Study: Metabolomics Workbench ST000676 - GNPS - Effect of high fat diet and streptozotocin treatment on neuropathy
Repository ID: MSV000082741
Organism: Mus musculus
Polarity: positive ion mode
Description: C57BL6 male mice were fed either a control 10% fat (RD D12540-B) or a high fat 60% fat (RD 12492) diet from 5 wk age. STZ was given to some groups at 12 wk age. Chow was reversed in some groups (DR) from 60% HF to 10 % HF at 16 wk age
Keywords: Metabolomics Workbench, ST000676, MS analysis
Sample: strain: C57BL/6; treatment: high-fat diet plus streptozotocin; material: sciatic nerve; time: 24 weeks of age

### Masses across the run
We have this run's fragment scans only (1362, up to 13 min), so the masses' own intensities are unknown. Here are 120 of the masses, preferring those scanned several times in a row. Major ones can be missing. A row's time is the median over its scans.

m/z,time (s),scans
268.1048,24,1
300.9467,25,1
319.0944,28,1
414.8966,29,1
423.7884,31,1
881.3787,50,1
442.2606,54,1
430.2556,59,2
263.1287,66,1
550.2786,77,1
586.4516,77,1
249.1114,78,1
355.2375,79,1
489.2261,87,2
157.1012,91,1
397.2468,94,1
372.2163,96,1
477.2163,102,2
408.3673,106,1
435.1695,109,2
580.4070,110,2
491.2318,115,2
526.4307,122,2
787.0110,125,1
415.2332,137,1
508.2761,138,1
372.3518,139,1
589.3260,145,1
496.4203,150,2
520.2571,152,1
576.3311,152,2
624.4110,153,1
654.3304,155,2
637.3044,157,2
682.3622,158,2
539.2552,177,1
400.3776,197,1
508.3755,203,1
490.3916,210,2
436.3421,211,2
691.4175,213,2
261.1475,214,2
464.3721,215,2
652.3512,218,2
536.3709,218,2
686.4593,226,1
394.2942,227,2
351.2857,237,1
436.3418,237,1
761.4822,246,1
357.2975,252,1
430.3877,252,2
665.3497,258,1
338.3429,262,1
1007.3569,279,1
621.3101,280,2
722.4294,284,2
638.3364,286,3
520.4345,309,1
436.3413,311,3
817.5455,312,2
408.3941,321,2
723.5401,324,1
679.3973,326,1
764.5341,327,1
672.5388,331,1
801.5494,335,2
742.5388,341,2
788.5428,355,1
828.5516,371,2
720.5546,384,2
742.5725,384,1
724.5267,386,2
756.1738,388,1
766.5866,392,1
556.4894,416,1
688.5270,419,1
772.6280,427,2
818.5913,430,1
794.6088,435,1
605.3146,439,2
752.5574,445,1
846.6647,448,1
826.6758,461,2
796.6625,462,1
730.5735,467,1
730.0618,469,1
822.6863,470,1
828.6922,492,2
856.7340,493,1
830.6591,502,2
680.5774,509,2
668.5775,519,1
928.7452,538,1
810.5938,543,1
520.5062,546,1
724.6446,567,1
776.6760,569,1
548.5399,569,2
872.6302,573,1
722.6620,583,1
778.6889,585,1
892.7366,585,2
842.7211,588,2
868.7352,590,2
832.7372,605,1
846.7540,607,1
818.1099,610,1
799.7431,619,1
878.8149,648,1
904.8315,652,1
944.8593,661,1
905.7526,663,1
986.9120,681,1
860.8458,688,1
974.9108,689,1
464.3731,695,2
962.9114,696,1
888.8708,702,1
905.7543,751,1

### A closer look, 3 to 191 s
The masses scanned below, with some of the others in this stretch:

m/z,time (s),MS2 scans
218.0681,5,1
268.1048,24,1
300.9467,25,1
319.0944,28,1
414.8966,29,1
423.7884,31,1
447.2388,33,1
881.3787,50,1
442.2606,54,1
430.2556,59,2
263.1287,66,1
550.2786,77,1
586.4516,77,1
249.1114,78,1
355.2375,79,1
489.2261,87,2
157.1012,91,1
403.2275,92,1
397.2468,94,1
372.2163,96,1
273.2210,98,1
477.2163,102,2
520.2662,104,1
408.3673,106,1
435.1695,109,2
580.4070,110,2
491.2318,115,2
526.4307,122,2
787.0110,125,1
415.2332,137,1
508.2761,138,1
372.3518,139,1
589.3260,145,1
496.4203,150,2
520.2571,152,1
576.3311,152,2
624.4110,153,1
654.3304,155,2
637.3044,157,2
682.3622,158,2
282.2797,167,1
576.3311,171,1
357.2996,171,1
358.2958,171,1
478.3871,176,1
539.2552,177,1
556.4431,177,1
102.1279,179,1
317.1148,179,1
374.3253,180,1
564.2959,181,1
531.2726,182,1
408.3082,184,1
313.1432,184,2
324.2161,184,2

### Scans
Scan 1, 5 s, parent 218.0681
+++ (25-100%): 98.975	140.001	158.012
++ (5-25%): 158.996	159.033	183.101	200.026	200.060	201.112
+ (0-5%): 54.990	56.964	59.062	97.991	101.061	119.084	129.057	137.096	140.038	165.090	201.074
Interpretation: Probably not a sample metabolite as such: calcium adduct ion, CaC7H16NO4+. (p = 0.62)

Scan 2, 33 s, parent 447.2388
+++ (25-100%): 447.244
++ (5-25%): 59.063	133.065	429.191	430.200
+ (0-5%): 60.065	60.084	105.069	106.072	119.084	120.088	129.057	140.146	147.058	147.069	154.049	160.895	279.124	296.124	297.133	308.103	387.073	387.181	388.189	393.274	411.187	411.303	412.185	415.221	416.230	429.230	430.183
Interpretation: Mass differences fit H2O to 429.230. Low-mass fragments fit 105.069 C8H9+.

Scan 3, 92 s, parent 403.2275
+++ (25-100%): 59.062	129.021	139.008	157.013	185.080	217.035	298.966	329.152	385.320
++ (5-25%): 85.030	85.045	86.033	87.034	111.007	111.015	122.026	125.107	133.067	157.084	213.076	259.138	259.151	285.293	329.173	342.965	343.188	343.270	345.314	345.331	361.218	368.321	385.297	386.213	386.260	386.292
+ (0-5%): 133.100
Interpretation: Mass differences fit C2H2O to 361.218. Low-mass fragments fit 157.013 C6H5O5+, 125.107 C7H13N2+, 111.007 C5H3O3+.

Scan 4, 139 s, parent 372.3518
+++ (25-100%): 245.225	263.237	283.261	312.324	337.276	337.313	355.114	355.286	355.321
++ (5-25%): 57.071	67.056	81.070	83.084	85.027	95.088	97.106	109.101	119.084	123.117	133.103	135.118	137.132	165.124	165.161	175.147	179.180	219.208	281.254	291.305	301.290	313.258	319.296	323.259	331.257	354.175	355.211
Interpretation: Low-mass fragments fit 137.132 C10H17+, 123.117 C9H15+, 109.101 C8H13+, 85.027 C4H5O2+, 81.070 C6H9+.

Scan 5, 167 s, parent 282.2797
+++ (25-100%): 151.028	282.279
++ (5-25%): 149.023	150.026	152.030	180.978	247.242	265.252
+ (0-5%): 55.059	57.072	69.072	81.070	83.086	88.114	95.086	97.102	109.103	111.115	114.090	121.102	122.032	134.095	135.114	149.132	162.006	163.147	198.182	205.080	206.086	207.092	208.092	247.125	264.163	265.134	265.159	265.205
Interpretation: Ion formula C18H36NO+; adduct and structure open. A better scan would help confirm this.

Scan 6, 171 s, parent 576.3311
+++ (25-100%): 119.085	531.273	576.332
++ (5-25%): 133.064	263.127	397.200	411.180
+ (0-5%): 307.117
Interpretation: Candidate ion formulas, none certain: C35H46NO6+, score 0.71. If C35H46NO6+: fragments: 531.273 C33H39O6+, 411.180 C24H27O6+, 397.200 C24H29O5+, 263.127 C15H19O4+, 133.064 C9H9O+, 119.085 C9H11+. Mass differences fit C2H7N to 531.273.

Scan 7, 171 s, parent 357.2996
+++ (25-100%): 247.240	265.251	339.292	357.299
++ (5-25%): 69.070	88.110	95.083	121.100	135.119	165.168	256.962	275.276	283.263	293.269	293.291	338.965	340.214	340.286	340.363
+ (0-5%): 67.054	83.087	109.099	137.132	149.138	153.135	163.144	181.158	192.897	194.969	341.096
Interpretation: Ion formula C21H41O4+; adduct and structure open. A better scan would help confirm this.

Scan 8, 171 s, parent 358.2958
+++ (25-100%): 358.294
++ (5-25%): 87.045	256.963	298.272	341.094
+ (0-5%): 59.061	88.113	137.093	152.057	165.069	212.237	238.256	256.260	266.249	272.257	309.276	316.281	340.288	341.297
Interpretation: Ion formula C20H40NO4+; adduct and structure open. (p = 0.99).
Assigned peaks:
358.294 C20H40NO4+ (precursor)
298.272 C18H36NO2+ (loss of C2H4O2)
272.257 C16H34NO2+ (loss of C4H6O2)
212.237 C14H30N+
88.113 C5H14N+
87.045 C4H7O2+

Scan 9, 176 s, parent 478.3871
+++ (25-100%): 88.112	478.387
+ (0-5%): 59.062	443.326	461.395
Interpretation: Ion formula C29H52NO4+; adduct and structure open. A better scan would help confirm this. (p = 0.92).
Assigned peaks:
478.387 C29H52NO4+ (precursor)
88.112 C5H14N+

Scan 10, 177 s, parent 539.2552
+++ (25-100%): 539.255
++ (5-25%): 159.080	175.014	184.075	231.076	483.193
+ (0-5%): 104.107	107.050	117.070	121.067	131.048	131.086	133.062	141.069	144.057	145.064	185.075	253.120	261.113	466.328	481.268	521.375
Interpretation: Mass differences fit C4H8 to 483.193. Low-mass fragments fit 141.069 C11H9+, 131.086 C10H11+, 107.050 C7H7O+, 104.107 C5H14NO+.

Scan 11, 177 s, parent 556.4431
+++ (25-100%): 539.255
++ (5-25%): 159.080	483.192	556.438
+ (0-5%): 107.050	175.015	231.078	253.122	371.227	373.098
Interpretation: Best ion formula, uncertain: C28H62NO9+. Much of the strong signal is not assigned to this ion.

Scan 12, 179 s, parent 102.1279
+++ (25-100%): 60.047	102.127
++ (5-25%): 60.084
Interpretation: Best ion formula, uncertain: C6H16N+. Much of the strong signal is not assigned to this ion.

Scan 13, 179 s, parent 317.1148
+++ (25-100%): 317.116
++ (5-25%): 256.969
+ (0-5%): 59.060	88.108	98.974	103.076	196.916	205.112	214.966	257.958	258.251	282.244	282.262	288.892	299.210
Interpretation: Best ion formula, uncertain: C16H22KO4+. Another ion of the same compound would help confirm this.

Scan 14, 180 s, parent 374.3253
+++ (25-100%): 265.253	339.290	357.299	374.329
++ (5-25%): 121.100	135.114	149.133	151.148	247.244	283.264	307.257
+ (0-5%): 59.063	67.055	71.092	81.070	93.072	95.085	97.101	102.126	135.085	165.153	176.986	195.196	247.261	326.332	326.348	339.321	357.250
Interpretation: Likely the lipid MG 18:1 (C21H40O4, [M+NH4]+). (p = 0.89).
Assigned peaks:
374.329 C21H44NO4+ (precursor)
357.299 C21H41O4+ (loss of NH3)
339.290 C21H39O3+ (loss of H2O + NH3)
265.253 C18H33O+
151.148 C11H19+
149.133 C11H17+
121.100 C9H13+
67.055 C5H7+

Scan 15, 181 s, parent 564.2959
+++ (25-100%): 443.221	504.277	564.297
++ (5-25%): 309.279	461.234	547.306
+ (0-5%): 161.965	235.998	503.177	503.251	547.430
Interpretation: Candidate ion formulas, none certain: C28H47NNaO7S+, score 0.49.

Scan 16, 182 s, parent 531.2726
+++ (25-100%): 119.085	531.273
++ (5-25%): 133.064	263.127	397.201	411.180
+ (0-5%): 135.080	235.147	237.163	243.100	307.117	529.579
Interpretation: Best ion formula, uncertain: C33H39O6+. Another ion of the same compound would help confirm this. (p = 0.72).
Assigned peaks:
531.273 C33H39O6+ (precursor)
411.180 C24H27O6+
397.201 C24H29O5+
307.117 C16H19O6+
263.127 C15H19O4+
235.147 C18H19+
133.064 C9H9O+
119.085 C9H11+

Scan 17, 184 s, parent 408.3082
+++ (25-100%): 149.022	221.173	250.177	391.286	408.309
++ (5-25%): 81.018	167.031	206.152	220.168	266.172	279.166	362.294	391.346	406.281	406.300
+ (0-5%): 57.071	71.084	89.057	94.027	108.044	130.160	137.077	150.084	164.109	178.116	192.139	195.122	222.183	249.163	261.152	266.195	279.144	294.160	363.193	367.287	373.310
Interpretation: Best ion formula, uncertain: C24H42NO4+. A better scan would help confirm this.

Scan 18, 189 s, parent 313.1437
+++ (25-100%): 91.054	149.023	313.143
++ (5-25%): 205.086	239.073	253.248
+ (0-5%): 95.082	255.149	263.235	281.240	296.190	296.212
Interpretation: Candidate ion formulas, none certain: C19H21O4+, score 0.58. Top candidate: [M+H]+ of C19H20O4. If C19H21O4+: fragment formulas: 205.086 C12H13O3+, 149.023 C8H5O3+, 91.054 C7H7+.

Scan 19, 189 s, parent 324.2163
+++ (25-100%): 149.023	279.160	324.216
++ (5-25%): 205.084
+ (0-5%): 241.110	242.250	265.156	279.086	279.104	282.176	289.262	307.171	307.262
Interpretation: Ion formula C18H30NO4+; adduct and structure open. A better scan would help confirm this. (p = 0.96).
Assigned peaks:
324.216 C18H30NO4+ (precursor)
279.160 C16H23O4+ (loss of C2H7N)
149.023 C8H5O3+

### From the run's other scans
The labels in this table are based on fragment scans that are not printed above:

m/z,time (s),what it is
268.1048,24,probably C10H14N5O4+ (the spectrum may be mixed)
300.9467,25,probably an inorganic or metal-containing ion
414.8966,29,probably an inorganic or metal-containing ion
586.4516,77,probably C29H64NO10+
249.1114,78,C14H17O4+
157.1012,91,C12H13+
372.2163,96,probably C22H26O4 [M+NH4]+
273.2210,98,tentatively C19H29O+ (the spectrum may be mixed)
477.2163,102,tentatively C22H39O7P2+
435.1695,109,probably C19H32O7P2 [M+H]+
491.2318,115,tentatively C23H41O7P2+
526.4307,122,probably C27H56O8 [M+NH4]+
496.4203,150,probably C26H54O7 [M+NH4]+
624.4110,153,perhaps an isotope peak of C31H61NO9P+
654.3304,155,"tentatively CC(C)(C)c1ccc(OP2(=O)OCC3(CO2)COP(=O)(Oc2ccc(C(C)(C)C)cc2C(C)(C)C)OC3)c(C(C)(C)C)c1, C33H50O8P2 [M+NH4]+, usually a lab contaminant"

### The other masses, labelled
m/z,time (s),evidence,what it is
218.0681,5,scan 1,probably a calcium adduct ion
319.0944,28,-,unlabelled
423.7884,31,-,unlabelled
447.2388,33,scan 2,unlabelled
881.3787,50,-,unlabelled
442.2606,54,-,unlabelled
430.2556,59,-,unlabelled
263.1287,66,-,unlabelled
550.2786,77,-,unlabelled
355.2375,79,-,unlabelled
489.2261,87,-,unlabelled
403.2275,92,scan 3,unlabelled
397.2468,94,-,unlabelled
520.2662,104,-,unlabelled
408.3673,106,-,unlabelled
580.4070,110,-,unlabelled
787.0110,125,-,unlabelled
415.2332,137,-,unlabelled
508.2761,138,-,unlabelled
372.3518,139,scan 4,unlabelled
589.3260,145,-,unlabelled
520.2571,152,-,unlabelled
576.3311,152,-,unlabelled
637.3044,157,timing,"probably [M+H]+ of the molecule that gives 654.3304 (C33H50O8P2), usually a lab contaminant"
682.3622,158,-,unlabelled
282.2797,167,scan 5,probably C18H36NO+
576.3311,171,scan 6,unlabelled
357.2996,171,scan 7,probably C21H41O4+
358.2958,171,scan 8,C20H40NO4+
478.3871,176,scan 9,probably C29H52NO4+
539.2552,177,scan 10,unlabelled
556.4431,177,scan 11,tentatively C28H62NO9+ (the spectrum may be mixed)
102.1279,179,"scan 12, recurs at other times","tentatively C6H16N+ (the spectrum may be mixed) (perhaps background, or a peak's tail)"
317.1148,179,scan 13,tentatively C16H22KO4+
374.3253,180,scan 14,"likely MG 18:1, C21H40O4 [M+NH4]+"
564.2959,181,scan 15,unlabelled
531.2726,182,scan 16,tentatively C33H39O6+
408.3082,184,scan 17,tentatively C24H42NO4+
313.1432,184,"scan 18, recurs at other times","unlabelled (perhaps background, or a peak's tail)"
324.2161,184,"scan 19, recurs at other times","probably C18H30NO4+ (perhaps background, or a peak's tail)"

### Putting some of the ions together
- At 155 s, 2 masses probably come from one molecule, tentatively CC(C)(C)c1ccc(OP2(=O)OCC3(CO2)COP(=O)(Oc2ccc(C(C)(C)C)cc2C(C)(C)C)OC3)c(C(C)(C)C)c1 (C33H50O8P2), usually a lab contaminant: 654.3304 [M+NH4]+ and 637.3044 [M+H]+.